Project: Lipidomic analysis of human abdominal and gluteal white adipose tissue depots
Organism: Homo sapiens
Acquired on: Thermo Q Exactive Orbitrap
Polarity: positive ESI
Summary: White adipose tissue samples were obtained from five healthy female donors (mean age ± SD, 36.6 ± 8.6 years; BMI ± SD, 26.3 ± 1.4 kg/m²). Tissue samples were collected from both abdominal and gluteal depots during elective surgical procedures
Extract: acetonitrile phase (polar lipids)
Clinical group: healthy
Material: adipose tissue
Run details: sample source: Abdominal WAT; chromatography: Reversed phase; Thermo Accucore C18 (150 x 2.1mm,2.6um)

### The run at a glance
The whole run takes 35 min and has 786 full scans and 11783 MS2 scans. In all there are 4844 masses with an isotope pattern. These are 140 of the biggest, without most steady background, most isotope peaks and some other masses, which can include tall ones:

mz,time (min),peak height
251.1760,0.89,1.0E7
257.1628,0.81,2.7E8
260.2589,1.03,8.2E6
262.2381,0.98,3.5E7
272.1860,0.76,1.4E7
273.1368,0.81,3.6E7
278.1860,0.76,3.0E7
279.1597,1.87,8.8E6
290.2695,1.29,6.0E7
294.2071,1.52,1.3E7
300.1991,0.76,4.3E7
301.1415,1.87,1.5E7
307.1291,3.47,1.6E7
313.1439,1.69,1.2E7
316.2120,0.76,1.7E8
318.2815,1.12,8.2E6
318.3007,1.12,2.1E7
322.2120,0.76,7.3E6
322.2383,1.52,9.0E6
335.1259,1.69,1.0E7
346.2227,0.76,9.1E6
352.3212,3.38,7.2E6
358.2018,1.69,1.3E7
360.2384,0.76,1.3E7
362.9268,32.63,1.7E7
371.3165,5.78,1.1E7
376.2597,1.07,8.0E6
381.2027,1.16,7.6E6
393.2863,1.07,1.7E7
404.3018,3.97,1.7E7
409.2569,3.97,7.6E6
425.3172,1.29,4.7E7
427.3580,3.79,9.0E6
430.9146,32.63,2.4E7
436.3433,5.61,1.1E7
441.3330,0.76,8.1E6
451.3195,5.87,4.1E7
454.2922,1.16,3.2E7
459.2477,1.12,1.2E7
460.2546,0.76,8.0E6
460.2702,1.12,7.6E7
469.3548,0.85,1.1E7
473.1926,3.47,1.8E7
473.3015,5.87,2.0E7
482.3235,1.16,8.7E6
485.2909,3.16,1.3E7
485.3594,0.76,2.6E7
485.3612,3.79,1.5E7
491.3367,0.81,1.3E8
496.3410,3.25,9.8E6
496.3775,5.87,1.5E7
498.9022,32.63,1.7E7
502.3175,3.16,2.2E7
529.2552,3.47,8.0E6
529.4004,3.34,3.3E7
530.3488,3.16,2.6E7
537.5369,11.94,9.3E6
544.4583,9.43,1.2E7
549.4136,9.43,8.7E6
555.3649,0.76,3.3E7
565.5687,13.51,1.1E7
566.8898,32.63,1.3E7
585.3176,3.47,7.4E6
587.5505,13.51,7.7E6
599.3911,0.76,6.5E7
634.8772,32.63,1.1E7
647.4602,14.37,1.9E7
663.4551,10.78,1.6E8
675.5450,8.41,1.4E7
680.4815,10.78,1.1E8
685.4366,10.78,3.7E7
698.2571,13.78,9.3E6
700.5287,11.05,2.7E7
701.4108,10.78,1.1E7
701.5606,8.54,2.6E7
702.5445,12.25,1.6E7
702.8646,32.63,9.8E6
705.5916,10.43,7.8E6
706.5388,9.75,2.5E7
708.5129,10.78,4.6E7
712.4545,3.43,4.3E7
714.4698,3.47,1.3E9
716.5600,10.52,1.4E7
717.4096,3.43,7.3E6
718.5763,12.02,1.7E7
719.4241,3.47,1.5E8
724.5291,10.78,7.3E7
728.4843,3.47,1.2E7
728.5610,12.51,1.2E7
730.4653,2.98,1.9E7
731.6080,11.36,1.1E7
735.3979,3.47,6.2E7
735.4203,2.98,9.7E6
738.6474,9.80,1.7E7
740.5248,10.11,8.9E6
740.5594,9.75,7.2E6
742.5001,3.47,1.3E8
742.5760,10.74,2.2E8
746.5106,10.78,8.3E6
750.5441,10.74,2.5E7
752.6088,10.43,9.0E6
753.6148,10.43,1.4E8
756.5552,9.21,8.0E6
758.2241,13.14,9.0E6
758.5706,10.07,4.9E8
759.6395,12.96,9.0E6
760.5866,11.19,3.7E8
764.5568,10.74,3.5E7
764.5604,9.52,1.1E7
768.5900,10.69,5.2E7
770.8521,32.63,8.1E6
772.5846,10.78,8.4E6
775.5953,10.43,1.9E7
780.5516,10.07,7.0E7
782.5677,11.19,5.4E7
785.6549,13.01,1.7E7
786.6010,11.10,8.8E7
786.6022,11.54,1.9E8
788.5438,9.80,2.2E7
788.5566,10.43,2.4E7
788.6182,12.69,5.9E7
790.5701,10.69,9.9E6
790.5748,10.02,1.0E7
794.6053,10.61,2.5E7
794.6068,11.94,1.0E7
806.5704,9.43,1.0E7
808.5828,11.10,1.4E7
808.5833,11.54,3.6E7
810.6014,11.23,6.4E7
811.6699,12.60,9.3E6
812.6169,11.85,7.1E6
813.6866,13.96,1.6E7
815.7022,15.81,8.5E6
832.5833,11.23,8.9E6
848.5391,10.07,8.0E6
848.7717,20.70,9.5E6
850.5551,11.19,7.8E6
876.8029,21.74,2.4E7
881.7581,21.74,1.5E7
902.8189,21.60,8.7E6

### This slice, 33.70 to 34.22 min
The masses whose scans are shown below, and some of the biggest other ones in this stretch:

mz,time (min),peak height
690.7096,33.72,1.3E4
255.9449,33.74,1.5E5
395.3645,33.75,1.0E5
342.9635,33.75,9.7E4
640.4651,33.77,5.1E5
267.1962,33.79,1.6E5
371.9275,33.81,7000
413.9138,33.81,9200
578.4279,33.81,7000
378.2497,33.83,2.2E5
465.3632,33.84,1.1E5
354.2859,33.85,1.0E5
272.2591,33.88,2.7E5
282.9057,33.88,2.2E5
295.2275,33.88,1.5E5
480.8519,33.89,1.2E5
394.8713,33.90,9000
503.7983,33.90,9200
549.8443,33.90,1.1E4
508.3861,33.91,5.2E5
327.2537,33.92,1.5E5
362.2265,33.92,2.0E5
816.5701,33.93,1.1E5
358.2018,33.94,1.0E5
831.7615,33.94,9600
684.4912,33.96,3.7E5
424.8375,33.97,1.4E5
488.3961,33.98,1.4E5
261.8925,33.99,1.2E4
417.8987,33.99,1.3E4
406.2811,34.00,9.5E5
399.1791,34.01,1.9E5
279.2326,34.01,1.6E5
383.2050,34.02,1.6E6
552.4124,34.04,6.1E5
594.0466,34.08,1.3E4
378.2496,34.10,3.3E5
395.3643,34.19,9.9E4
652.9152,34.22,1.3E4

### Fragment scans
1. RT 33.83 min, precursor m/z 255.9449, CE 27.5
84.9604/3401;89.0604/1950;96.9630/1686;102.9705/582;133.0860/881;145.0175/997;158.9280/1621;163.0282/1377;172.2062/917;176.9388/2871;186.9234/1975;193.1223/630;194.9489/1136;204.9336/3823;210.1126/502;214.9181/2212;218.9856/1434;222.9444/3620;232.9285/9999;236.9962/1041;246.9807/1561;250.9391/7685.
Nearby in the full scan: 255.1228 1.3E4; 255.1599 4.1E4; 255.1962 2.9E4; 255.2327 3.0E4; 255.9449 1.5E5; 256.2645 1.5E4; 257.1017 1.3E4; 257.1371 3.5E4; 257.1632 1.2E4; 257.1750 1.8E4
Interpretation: Reads as inorganic or metal-containing ion. Estimated probability 0.80.

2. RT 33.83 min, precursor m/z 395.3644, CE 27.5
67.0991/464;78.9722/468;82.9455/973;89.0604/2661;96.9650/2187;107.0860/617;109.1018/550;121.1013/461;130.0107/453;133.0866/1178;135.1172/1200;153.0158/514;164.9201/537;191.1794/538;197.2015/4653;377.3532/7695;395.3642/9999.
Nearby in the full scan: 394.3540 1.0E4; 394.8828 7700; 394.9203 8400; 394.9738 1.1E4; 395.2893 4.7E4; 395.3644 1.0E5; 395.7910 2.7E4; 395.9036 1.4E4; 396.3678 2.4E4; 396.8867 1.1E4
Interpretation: Ion formula probably C24H47N2O2+. Estimated probability 0.72. The spectrum may be mixed.
Assigned peaks: 395.3642: precursor; 377.3532: C24H45N2O+; 197.2015: C12H25N2+; 191.1794: C14H23+; 135.1172: C10H15+; 121.1013: C9H13+; 109.1018: C8H13+; 107.0860: C8H11+

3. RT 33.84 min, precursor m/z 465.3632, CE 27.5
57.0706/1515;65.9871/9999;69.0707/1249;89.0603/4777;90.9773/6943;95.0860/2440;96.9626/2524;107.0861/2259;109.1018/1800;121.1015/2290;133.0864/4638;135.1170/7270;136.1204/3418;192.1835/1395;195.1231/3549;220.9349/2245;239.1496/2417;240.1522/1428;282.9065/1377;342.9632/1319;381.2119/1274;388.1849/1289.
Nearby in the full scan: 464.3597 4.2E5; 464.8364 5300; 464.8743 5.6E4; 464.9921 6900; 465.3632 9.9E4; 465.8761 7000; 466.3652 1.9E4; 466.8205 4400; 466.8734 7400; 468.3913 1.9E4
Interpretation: Small ions: 135.1170 C10H15+, 133.0864 C6H13O3+, 121.1015 C9H13+, 109.1018 C8H13+, 107.0861 C8H11+, 95.0860 C7H11+, 89.0603 C4H9O2+.

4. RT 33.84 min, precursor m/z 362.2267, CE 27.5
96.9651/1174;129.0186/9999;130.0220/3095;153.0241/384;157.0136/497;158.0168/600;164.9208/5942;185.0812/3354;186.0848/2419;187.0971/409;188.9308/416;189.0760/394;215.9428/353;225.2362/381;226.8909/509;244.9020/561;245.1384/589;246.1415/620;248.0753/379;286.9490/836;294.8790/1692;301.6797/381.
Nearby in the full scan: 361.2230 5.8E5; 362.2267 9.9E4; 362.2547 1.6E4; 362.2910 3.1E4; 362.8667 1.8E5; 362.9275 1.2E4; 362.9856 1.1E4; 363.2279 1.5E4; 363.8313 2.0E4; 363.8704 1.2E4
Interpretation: Ion formula C18H33O7+; adduct and structure open. What was isolated is the M+1 isotope of that ion.

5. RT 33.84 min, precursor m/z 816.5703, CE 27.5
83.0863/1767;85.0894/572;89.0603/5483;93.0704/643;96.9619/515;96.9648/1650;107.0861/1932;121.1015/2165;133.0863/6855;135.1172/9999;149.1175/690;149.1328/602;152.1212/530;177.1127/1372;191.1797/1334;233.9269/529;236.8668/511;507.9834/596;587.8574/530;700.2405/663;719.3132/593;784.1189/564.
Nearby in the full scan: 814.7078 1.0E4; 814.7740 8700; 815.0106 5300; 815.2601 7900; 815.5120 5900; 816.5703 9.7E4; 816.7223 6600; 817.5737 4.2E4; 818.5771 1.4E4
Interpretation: Ion formula probably C40H82NO15+. This spectrum alone may not be enough to confirm it. Estimated probability 0.83.
Candidates for C40H78O15 [M+NH4]+, with the chance of each: CCCCCCCC(=O)OCCOCCOCCOCCOCCOCCOCCOCCOCCOCCOCCOCCOC(=O)CCCCCCC (0.31); CCCCCCCCCC(=O)OCCOCCOCCOCCOCCOCCOCCOCCOCCOCCOCCOCCOC(=O)CCCCC (0.08); CCCCC(CC)C(=O)OCCOCCOCCOCCOCCOCCOCCOCCOCCOCCOCCOCCOC(=O)C(CC)CCCC (0.08); CCCCCCCC(=O)OCCOCCOCCOCCOCCOCCOCCOCCOCCOCCOCCOCCOC(=O)C(CC)CCCC (0.06); other (0.47)
Assigned peaks: 191.1797: C14H23+; 177.1127: C8H17O4+; 149.1328: C11H17+; 149.1175: C7H17O3+; 135.1172: C10H15+; 133.0863: C6H13O3+; 121.1015: C9H13+; 107.0861: C8H11+; 93.0704: C7H9+; 89.0603: C4H9O2+; 83.0863: C6H11+

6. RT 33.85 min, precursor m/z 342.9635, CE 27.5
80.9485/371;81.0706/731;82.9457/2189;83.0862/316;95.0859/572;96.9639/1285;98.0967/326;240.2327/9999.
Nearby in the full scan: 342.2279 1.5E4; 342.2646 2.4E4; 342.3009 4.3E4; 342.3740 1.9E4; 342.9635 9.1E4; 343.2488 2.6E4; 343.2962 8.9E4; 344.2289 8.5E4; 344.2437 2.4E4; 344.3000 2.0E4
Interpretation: Small ions: 95.0859 C7H11+, 81.0706 C6H9+. The spectrum may be mixed.

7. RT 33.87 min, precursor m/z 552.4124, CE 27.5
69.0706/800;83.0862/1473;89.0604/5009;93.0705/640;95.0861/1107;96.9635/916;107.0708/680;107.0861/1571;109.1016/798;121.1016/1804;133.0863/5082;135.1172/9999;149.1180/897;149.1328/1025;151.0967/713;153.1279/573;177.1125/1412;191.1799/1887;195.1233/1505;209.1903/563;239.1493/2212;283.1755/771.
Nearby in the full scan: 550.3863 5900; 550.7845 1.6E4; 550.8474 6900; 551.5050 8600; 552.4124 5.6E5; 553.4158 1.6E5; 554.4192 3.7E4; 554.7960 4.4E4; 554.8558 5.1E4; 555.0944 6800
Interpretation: Ion formula probably C28H58NO9+. Estimated probability 0.64.
Assigned peaks: 283.1755: C12H27O7+; 239.1493: C10H23O6+; 209.1903: C14H25O+; 195.1233: C8H19O5+; 191.1799: C14H23+; 177.1125: C8H17O4+; 153.1279: C10H17O+; 151.0967: C6H15O4+; 149.1328: C11H17+; 149.1180: C7H17O3+; 135.1172: C10H15+; 133.0863: C6H13O3+; 121.1016: C9H13+; 109.1016: C8H13+; 107.0861: C8H11+; 107.0708: C4H11O3+; 95.0861: C7H11+; 93.0705: C7H9+; 89.0604: C4H9O2+; 83.0862: C6H11+; 69.0706: C5H9+

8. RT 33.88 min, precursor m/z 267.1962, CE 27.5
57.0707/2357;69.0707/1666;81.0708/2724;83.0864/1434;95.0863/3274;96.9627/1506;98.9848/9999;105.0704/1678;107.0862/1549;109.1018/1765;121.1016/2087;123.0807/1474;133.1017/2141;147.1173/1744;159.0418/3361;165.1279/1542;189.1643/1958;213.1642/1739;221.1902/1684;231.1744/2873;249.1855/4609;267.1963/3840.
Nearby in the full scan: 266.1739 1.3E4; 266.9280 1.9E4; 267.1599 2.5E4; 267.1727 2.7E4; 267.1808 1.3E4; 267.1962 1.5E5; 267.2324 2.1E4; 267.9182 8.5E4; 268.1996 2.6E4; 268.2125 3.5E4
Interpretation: Ion formula C16H27O3+; adduct and structure open. Estimated probability 0.96.
Assigned peaks: 267.1963: precursor; 249.1855: C16H25O2+; 231.1744: C16H23O+; 221.1902: C15H25O+; 213.1642: C16H21+; 189.1643: C14H21+; 165.1279: C11H17O+; 147.1173: C11H15+; 133.1017: C10H13+; 123.0807: C8H11O+; 121.1016: C9H13+; 109.1018: C8H13+; 107.0862: C8H11+; 105.0704: C8H9+; 95.0863: C7H11+; 83.0864: C6H11+; 81.0708: C6H9+; 69.0707: C5H9+; 57.0707: C4H9+

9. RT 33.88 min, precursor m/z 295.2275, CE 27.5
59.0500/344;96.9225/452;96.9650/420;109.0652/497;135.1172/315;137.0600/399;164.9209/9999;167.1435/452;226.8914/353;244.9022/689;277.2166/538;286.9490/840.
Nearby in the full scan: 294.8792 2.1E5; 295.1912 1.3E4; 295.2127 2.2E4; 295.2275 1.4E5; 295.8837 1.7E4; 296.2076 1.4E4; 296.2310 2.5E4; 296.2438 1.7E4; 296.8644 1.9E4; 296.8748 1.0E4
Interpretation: Ion formula probably C18H31O3+. This scan alone may not settle the call. Some main peaks are unassigned, so the spectrum may be mixed. The spectrum may be mixed.

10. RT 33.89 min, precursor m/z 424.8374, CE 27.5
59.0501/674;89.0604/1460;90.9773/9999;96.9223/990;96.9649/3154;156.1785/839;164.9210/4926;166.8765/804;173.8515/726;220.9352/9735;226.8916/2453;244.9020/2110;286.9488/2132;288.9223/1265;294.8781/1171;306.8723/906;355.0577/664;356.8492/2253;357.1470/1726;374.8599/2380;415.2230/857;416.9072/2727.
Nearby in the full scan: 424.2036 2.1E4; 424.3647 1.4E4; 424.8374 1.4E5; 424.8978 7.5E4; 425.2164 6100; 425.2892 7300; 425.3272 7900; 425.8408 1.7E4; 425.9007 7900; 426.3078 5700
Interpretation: Reads as inorganic or metal-containing ion. Estimated probability 0.80.

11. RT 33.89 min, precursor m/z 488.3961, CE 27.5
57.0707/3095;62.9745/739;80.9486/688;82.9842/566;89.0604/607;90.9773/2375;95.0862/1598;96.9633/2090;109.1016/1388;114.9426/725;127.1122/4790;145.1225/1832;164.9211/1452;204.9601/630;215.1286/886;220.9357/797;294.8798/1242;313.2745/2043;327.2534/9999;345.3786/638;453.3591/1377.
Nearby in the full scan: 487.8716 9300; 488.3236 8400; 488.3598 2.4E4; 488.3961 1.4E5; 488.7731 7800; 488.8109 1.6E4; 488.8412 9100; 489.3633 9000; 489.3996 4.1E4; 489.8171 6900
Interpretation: Ion formula probably C27H54NO6+.
Assigned peaks: 453.3591: C27H49O5+; 327.2534: C19H35O4+; 313.2745: C19H37O3+; 215.1286: C11H19O4+; 145.1225: C8H17O2+; 127.1122: C8H15O+; 109.1016: C8H13+; 95.0862: C7H11+; 57.0707: C4H9+

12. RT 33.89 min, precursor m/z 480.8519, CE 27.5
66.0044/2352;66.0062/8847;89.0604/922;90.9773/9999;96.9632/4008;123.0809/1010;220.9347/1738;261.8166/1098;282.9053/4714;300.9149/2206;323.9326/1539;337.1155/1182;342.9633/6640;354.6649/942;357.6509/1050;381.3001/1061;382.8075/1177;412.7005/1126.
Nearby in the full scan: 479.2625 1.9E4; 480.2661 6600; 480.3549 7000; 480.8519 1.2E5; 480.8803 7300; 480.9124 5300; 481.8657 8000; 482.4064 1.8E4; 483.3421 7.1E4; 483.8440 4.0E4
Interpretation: Reads as inorganic or metal-containing ion. Estimated probability 0.80.

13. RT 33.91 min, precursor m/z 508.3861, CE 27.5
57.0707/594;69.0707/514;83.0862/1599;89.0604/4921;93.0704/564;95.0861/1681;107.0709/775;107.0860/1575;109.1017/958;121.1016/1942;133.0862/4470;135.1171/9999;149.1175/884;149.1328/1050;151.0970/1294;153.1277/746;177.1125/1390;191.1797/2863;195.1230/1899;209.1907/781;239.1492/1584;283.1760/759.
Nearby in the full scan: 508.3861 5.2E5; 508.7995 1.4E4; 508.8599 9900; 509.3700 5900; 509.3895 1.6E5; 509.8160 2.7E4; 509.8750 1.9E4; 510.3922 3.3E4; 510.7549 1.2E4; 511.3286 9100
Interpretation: Ion C26H54NO8+, likely [M+NH4]+ of C26H50O8; structure open. Estimated probability 0.78.
Assigned peaks: 283.1760: C12H27O7+; 239.1492: C10H23O6+; 209.1907: C14H25O+; 195.1230: C8H19O5+; 191.1797: C14H23+; 177.1125: C8H17O4+; 153.1277: C10H17O+; 151.0970: C6H15O4+; 149.1328: C11H17+; 149.1175: C7H17O3+; 135.1171: C10H15+; 133.0862: C6H13O3+; 121.1016: C9H13+; 109.1017: C8H13+; 107.0860: C8H11+; 107.0709: C4H11O3+; 95.0861: C7H11+; 93.0704: C7H9+; 89.0604: C4H9O2+; 83.0862: C6H11+; 69.0707: C5H9+; 57.0707: C4H9+

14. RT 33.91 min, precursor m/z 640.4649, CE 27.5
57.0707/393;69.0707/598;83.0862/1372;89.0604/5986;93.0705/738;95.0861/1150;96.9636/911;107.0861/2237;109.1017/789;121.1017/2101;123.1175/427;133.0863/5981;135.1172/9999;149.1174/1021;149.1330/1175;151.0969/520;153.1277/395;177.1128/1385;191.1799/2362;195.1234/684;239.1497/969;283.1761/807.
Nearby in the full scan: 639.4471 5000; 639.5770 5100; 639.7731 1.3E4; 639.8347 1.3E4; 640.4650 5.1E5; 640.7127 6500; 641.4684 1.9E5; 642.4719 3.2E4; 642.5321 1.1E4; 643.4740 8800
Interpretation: Ion formula probably C32H66NO11+. This spectrum alone may not be enough to confirm it. Estimated probability 0.79.
Assigned peaks: 283.1761: C12H27O7+; 239.1497: C10H23O6+; 195.1234: C8H19O5+; 191.1799: C14H23+; 177.1128: C8H17O4+; 151.0969: C6H15O4+; 149.1330: C11H17+; 149.1174: C7H17O3+; 135.1172: C10H15+; 133.0863: C6H13O3+; 123.1175: C9H15+; 121.1017: C9H13+; 109.1017: C8H13+; 107.0861: C8H11+; 95.0861: C7H11+; 93.0705: C7H9+; 89.0604: C4H9O2+; 83.0862: C6H11+; 69.0707: C5H9+

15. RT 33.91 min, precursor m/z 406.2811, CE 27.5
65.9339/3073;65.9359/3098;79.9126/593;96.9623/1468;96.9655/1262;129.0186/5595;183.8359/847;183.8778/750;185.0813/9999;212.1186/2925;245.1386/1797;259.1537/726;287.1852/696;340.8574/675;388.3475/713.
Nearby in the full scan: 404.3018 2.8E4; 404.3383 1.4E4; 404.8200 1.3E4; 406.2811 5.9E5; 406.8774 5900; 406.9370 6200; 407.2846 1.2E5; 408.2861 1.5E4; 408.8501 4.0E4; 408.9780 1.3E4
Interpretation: Ion C20H40NO7+, likely [M+NH4]+ of C20H36O7; structure open. This scan alone may not settle the call. Estimated probability 0.89.
Candidates for C20H36O7 [M+NH4]+, with the chance of each: CCCCCCOC(=O)C(O)(CC(=O)OCCCC)CC(=O)OCCCC (0.16); CCCCCCOC(=O)CC(O)(CC(=O)OCCCC)C(=O)OCCCC (in silico) (0.09); other (0.75)
Assigned peaks: 245.1386: C12H21O5+; 185.0813: C9H13O4+; 129.0186: C5H5O4+

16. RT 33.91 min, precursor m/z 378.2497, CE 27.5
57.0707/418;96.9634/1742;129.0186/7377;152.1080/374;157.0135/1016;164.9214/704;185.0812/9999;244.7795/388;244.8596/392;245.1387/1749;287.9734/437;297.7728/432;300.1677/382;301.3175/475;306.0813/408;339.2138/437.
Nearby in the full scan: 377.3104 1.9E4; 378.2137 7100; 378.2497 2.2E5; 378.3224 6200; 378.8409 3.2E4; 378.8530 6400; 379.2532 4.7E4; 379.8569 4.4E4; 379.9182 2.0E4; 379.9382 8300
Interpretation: [M+NH4]+ of C18H32O7, probably Tributyl citrate, CCCCOC(=O)CC(O)(CC(=O)OCCCC)C(=O)OCCCC. Estimated probability 0.72. Class: Carboxylic acids and derivatives.
Candidates for C18H32O7 [M+NH4]+, with the chance of each: Tributyl citrate, CCCCOC(=O)CC(O)(CC(=O)OCCCC)C(=O)OCCCC (0.72); tris(2-methylpropyl) 2-hydroxypropane-1,2,3-tricarboxylate, CC(C)COC(=O)CC(O)(CC(=O)OCC(C)C)C(=O)OCC(C)C (0.05); dibutyl 2-(1-butylperoxyethenyl)-2-hydroxybutanedioate, C=C(OOCCCC)C(O)(CC(=O)OCCCC)C(=O)OCCCC (0.03); other (0.20)
Assigned peaks: 245.1387: C12H21O5+ from *C(O)(CC(=O)OCCCC)C(=O)OCCCC; 185.0812: C9H13O4+; 157.0135: C6H5O5+; 129.0186: C5H5O4+; 57.0707: C4H9+ from *CCCC

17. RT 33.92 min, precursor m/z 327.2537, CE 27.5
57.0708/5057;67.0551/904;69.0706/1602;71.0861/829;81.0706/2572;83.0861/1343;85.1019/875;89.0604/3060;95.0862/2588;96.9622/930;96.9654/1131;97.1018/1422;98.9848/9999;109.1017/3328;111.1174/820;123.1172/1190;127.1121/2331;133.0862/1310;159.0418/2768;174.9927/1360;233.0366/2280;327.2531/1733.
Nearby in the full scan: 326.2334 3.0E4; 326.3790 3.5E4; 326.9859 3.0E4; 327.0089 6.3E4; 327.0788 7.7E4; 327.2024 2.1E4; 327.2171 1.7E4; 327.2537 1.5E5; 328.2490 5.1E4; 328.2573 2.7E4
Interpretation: Ion formula probably C19H35O4+. May be an in-source fragment. Estimated probability 0.80. The spectrum may be mixed.
Assigned peaks: 327.2531: precursor; 127.1121: C8H15O+; 123.1172: C9H15+; 111.1174: C8H15+; 109.1017: C8H13+; 97.1018: C7H13+; 95.0862: C7H11+; 85.1019: C6H13+; 83.0861: C6H11+; 81.0706: C6H9+; 71.0861: C5H11+; 69.0706: C5H9+; 67.0551: C5H7+; 57.0708: C4H9+

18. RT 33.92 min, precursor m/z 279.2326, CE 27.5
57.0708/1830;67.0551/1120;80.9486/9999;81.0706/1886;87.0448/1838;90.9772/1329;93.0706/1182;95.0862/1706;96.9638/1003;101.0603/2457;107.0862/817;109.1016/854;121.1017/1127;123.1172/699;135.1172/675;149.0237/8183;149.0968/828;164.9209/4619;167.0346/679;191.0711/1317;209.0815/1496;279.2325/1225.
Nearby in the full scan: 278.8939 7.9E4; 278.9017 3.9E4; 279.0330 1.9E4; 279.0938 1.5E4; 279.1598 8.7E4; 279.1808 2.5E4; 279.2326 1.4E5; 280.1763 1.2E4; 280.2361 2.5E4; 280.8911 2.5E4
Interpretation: Ion formula C18H31O2+; adduct and structure open. This scan alone may not settle the call. Some main peaks are unassigned, so the spectrum may be mixed. The spectrum may be mixed.

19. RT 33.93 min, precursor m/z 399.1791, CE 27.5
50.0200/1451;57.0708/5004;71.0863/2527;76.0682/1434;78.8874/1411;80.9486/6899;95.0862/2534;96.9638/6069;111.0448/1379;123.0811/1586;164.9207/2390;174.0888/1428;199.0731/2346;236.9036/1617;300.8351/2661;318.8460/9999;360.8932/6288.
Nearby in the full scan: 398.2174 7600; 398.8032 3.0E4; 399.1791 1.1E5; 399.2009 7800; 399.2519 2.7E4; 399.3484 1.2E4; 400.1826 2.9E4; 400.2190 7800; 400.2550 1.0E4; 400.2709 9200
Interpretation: Ion formula C18H32KO7+; adduct and structure open. Another ion of the same compound would help confirm this. Some main peaks are unassigned, so the spectrum may be mixed.

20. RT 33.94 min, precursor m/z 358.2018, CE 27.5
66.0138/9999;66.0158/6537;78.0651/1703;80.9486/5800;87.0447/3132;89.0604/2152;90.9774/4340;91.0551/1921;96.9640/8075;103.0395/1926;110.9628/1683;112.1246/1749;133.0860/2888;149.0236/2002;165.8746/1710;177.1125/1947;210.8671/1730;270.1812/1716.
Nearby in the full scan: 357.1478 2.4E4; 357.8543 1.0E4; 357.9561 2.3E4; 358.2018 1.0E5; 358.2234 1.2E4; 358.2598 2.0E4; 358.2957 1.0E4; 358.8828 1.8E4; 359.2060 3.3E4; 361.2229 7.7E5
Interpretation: Ion formula probably C21H28NO4+. This scan alone may not settle the call. Some main peaks are unassigned, so the spectrum may be mixed. The spectrum may be mixed.

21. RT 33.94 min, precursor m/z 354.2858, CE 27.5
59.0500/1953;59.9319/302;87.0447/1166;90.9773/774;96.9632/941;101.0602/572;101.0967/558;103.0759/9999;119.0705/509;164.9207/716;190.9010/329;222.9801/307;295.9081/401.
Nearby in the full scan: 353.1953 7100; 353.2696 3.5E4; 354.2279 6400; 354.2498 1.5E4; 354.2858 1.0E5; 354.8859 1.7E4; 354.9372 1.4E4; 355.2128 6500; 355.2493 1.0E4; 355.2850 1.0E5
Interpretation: Ion C17H40NO6+, likely [M+NH4]+ of C17H36O6; structure open. Estimated probability 0.88. Class: Organooxygen compounds. This scan alone may not settle the call.
Candidates for C17H36O6 [M+NH4]+, with the chance of each: CCCCOCCOCCOCOCCOCCOCCCC (0.38); other (0.62)
Assigned peaks: 119.0705: C5H11O3+; 103.0759: C5H11O2+; 101.0967: C6H13O+; 101.0602: C5H9O2+; 87.0447: C4H7O2+; 59.0500: C3H7O+

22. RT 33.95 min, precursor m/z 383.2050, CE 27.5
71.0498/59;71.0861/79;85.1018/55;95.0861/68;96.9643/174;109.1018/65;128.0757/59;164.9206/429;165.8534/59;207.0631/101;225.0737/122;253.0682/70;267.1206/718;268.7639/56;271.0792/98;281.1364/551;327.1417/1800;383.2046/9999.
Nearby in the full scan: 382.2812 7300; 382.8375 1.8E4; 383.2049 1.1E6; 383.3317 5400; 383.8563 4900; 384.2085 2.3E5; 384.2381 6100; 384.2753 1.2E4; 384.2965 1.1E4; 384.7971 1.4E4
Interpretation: [M+Na]+ of C18H32O7, probably Tributyl citrate, CCCCOC(=O)CC(O)(CC(=O)OCCCC)C(=O)OCCCC. Estimated probability 0.87. Class: Carboxylic acids and derivatives.
Candidates for C18H32O7 [M+Na]+, with the chance of each: Tributyl citrate, CCCCOC(=O)CC(O)(CC(=O)OCCCC)C(=O)OCCCC (0.87); tris(2-methylpropyl) 2-hydroxypropane-1,2,3-tricarboxylate, CC(C)COC(=O)CC(O)(CC(=O)OCC(C)C)C(=O)OCC(C)C (0.06); other (0.07)
Assigned peaks: 383.2046: precursor; 327.1417: C14H24NaO7+; 281.1364: C13H22NaO5+; 271.0792: C10H16NaO7+; 267.1206: C12H20NaO5+; 225.0737: C9H14NaO5+; 207.0631: C9H12NaO4+; 71.0861: C5H11+

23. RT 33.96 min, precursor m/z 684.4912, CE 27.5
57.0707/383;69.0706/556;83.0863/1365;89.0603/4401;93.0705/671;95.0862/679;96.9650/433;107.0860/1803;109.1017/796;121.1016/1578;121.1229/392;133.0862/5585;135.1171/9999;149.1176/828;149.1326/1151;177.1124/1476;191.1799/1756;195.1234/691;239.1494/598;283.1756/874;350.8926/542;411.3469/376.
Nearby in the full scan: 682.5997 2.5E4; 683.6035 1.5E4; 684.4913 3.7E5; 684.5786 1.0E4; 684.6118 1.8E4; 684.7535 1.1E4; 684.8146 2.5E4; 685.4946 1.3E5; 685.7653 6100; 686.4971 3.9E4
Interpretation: Ion formula probably C34H70NO12+. Estimated probability 0.70.
Candidates for C34H66O12 [M+NH4]+, with the chance of each: CC(C)CC(C)(C#CC(C)(CC(C)C)OCCOCCOCCOCCOCCO)OCCOCCOCCOCCOCCO (0.21); other (0.79)
Assigned peaks: 283.1756: C12H27O7+; 239.1494: C10H23O6+; 195.1234: C8H19O5+; 191.1799: C14H23+; 177.1124: C8H17O4+; 149.1326: C11H17+; 149.1176: C7H17O3+; 135.1171: C10H15+; 133.0862: C6H13O3+; 121.1016: C9H13+; 109.1017: C8H13+; 107.0860: C8H11+; 95.0862: C7H11+; 93.0705: C7H9+; 89.0603: C4H9O2+; 83.0863: C6H11+; 69.0706: C5H9+

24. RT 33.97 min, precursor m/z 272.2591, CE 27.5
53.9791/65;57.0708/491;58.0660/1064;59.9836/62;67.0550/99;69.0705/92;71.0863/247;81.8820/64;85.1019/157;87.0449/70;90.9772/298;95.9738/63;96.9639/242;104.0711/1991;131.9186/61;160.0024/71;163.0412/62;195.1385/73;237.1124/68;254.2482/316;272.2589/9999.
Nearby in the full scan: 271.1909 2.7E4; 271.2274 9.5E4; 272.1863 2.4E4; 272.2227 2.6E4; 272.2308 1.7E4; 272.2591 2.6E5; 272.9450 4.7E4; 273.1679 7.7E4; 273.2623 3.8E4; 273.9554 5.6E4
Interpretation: [M+H]+ of C16H33NO2; probably 2-(Dodecyldimethylammonio)acetate, CCCCCCCCCCCC[N+](C)(C)CC(=O)[O-] or a near isomer. Estimated probability 0.71.
Assigned peaks: 272.2589: precursor; 254.2482: C16H32NO+; 104.0711: C4H10NO2+; 85.1019: C6H13+; 71.0863: C5H11+; 69.0705: C5H9+; 67.0550: C5H7+; 58.0660: C3H8N+; 57.0708: C4H9+

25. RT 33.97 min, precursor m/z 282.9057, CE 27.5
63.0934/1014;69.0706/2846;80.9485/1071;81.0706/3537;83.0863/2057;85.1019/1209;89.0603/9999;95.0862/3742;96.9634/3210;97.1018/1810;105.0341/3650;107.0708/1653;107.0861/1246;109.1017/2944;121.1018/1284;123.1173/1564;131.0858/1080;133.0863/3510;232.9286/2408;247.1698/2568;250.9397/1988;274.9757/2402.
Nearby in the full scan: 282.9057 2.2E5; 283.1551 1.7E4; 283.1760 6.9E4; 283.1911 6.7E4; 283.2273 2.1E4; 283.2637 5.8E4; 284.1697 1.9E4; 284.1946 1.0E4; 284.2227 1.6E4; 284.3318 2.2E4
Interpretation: Small ions: 81.0706 C6H9+. The spectrum may be mixed.

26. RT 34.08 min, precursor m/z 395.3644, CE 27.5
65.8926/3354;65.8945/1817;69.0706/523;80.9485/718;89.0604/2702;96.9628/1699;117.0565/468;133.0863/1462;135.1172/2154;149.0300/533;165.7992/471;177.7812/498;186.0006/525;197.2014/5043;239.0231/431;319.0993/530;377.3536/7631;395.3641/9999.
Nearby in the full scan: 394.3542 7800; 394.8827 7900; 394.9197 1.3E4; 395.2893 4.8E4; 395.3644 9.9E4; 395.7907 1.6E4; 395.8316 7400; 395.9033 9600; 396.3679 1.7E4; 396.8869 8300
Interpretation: Ion formula probably C24H47N2O2+. This scan alone may not settle the call. Estimated probability 0.71. The spectrum may be mixed.
Assigned peaks: 395.3641: precursor; 377.3536: C24H45N2O+; 197.2014: C12H25N2+; 135.1172: C10H15+; 69.0706: C5H9+

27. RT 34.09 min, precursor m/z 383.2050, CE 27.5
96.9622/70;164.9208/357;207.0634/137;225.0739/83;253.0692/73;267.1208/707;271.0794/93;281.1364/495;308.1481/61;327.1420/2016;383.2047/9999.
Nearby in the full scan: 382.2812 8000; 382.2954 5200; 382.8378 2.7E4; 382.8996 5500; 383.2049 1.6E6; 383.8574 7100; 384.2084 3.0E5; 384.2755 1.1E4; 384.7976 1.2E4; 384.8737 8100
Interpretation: [M+Na]+ of C18H32O7, probably Tributyl citrate, CCCCOC(=O)CC(O)(CC(=O)OCCCC)C(=O)OCCCC. Estimated probability 0.88.
Candidates for C18H32O7 [M+Na]+, with the chance of each: Tributyl citrate, CCCCOC(=O)CC(O)(CC(=O)OCCCC)C(=O)OCCCC (0.88); tris(2-methylpropyl) 2-hydroxypropane-1,2,3-tricarboxylate, CC(C)COC(=O)CC(O)(CC(=O)OCC(C)C)C(=O)OCC(C)C (0.06); other (0.06)
Assigned peaks: 383.2047: precursor; 327.1420: C14H24NaO7+; 281.1364: C13H22NaO5+; 271.0794: C10H16NaO7+; 267.1208: C12H20NaO5+; 225.0739: C9H14NaO5+; 207.0634: C9H12NaO4+

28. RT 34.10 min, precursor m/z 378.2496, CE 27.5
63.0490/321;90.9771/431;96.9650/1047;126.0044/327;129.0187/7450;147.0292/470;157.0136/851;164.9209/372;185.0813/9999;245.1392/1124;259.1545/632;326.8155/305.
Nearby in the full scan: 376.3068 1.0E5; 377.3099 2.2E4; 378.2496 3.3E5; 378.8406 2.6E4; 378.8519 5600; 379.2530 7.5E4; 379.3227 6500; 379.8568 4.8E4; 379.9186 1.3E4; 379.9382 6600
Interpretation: [M+NH4]+ of C18H32O7, probably Tributyl citrate, CCCCOC(=O)CC(O)(CC(=O)OCCCC)C(=O)OCCCC. Estimated probability 0.72. Class: Carboxylic acids and derivatives.
Candidates for C18H32O7 [M+NH4]+, with the chance of each: Tributyl citrate, CCCCOC(=O)CC(O)(CC(=O)OCCCC)C(=O)OCCCC (0.72); tris(2-methylpropyl) 2-hydroxypropane-1,2,3-tricarboxylate, CC(C)COC(=O)CC(O)(CC(=O)OCC(C)C)C(=O)OCC(C)C (0.05); dibutyl 2-(1-butylperoxyethenyl)-2-hydroxybutanedioate, C=C(OOCCCC)C(O)(CC(=O)OCCCC)C(=O)OCCCC (0.03); other (0.20)
Assigned peaks: 259.1545: C13H23O5+; 245.1392: C12H21O5+ from *C(O)(CC(=O)OCCCC)C(=O)OCCCC; 185.0813: C9H13O4+; 157.0136: C6H5O5+; 147.0292: C5H7O5+; 129.0187: C5H5O4+

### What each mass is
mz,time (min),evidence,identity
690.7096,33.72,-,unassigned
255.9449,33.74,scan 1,probably an inorganic or metal-containing ion
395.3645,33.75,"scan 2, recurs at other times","tentatively C24H47N2O2+ (the spectrum may be mixed) (perhaps background, or a peak's tail)"
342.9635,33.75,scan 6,unassigned
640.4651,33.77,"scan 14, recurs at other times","tentatively C32H66NO11+ (perhaps background, or a peak's tail)"
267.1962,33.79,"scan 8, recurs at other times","C16H27O3+ (perhaps background, or a peak's tail)"
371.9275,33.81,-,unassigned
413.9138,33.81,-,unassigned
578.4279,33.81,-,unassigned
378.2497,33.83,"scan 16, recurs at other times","likely Tributyl citrate, C18H32O7 [M+NH4]+, usually a lab contaminant (perhaps background, or a peak's tail)"
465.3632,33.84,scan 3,unassigned
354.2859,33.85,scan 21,probably C17H36O6 [M+NH4]+
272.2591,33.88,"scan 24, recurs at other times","likely 2-(Dodecyldimethylammonio)acetate or an isomer, C16H33NO2 [M+H]+, usually a lab contaminant (perhaps background, or a peak's tail)"
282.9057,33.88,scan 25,unassigned
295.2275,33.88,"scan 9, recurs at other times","tentatively C18H31O3+ (the spectrum may be mixed) (perhaps background, or a peak's tail)"
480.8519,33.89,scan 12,probably an inorganic or metal-containing ion
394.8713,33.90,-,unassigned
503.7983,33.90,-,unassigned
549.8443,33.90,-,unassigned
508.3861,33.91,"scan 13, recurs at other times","probably C26H50O8 [M+NH4]+ (perhaps background, or a peak's tail)"
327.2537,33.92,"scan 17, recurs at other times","tentatively C19H35O4+ (the spectrum may be mixed) (perhaps background, or a peak's tail)"
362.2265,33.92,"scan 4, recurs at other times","perhaps an isotope peak of C18H33O7+ (perhaps background, or a peak's tail)"
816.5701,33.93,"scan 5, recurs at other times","tentatively C40H82NO15+ (perhaps background, or a peak's tail)"
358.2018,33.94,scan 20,tentatively C21H28NO4+ (the spectrum may be mixed)
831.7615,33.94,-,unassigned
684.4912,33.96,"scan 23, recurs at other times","tentatively C34H70NO12+ (perhaps background, or a peak's tail)"
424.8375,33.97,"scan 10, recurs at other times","probably an inorganic or metal-containing ion (perhaps background, or a peak's tail)"
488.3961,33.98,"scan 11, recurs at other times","tentatively C27H54NO6+ (perhaps background, or a peak's tail)"
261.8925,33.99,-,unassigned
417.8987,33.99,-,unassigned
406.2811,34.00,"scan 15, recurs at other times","probably C20H36O7 [M+NH4]+ (perhaps background, or a peak's tail)"
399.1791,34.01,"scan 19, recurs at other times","probably C18H32KO7+ (the spectrum may be mixed) (perhaps background, or a peak's tail)"
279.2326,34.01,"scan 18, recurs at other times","probably C18H31O2+ (the spectrum may be mixed) (perhaps background, or a peak's tail)"
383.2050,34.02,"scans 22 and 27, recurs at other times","likely Tributyl citrate, C18H32O7 [M+Na]+, usually a lab contaminant (perhaps background, or a peak's tail)"
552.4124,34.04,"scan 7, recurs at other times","tentatively C28H58NO9+ (perhaps background, or a peak's tail)"
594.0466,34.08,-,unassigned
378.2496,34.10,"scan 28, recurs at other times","likely Tributyl citrate, C18H32O7 [M+NH4]+, usually a lab contaminant (perhaps background, or a peak's tail)"
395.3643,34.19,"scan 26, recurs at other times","tentatively C24H47N2O2+ (the spectrum may be mixed) (perhaps background, or a peak's tail)"
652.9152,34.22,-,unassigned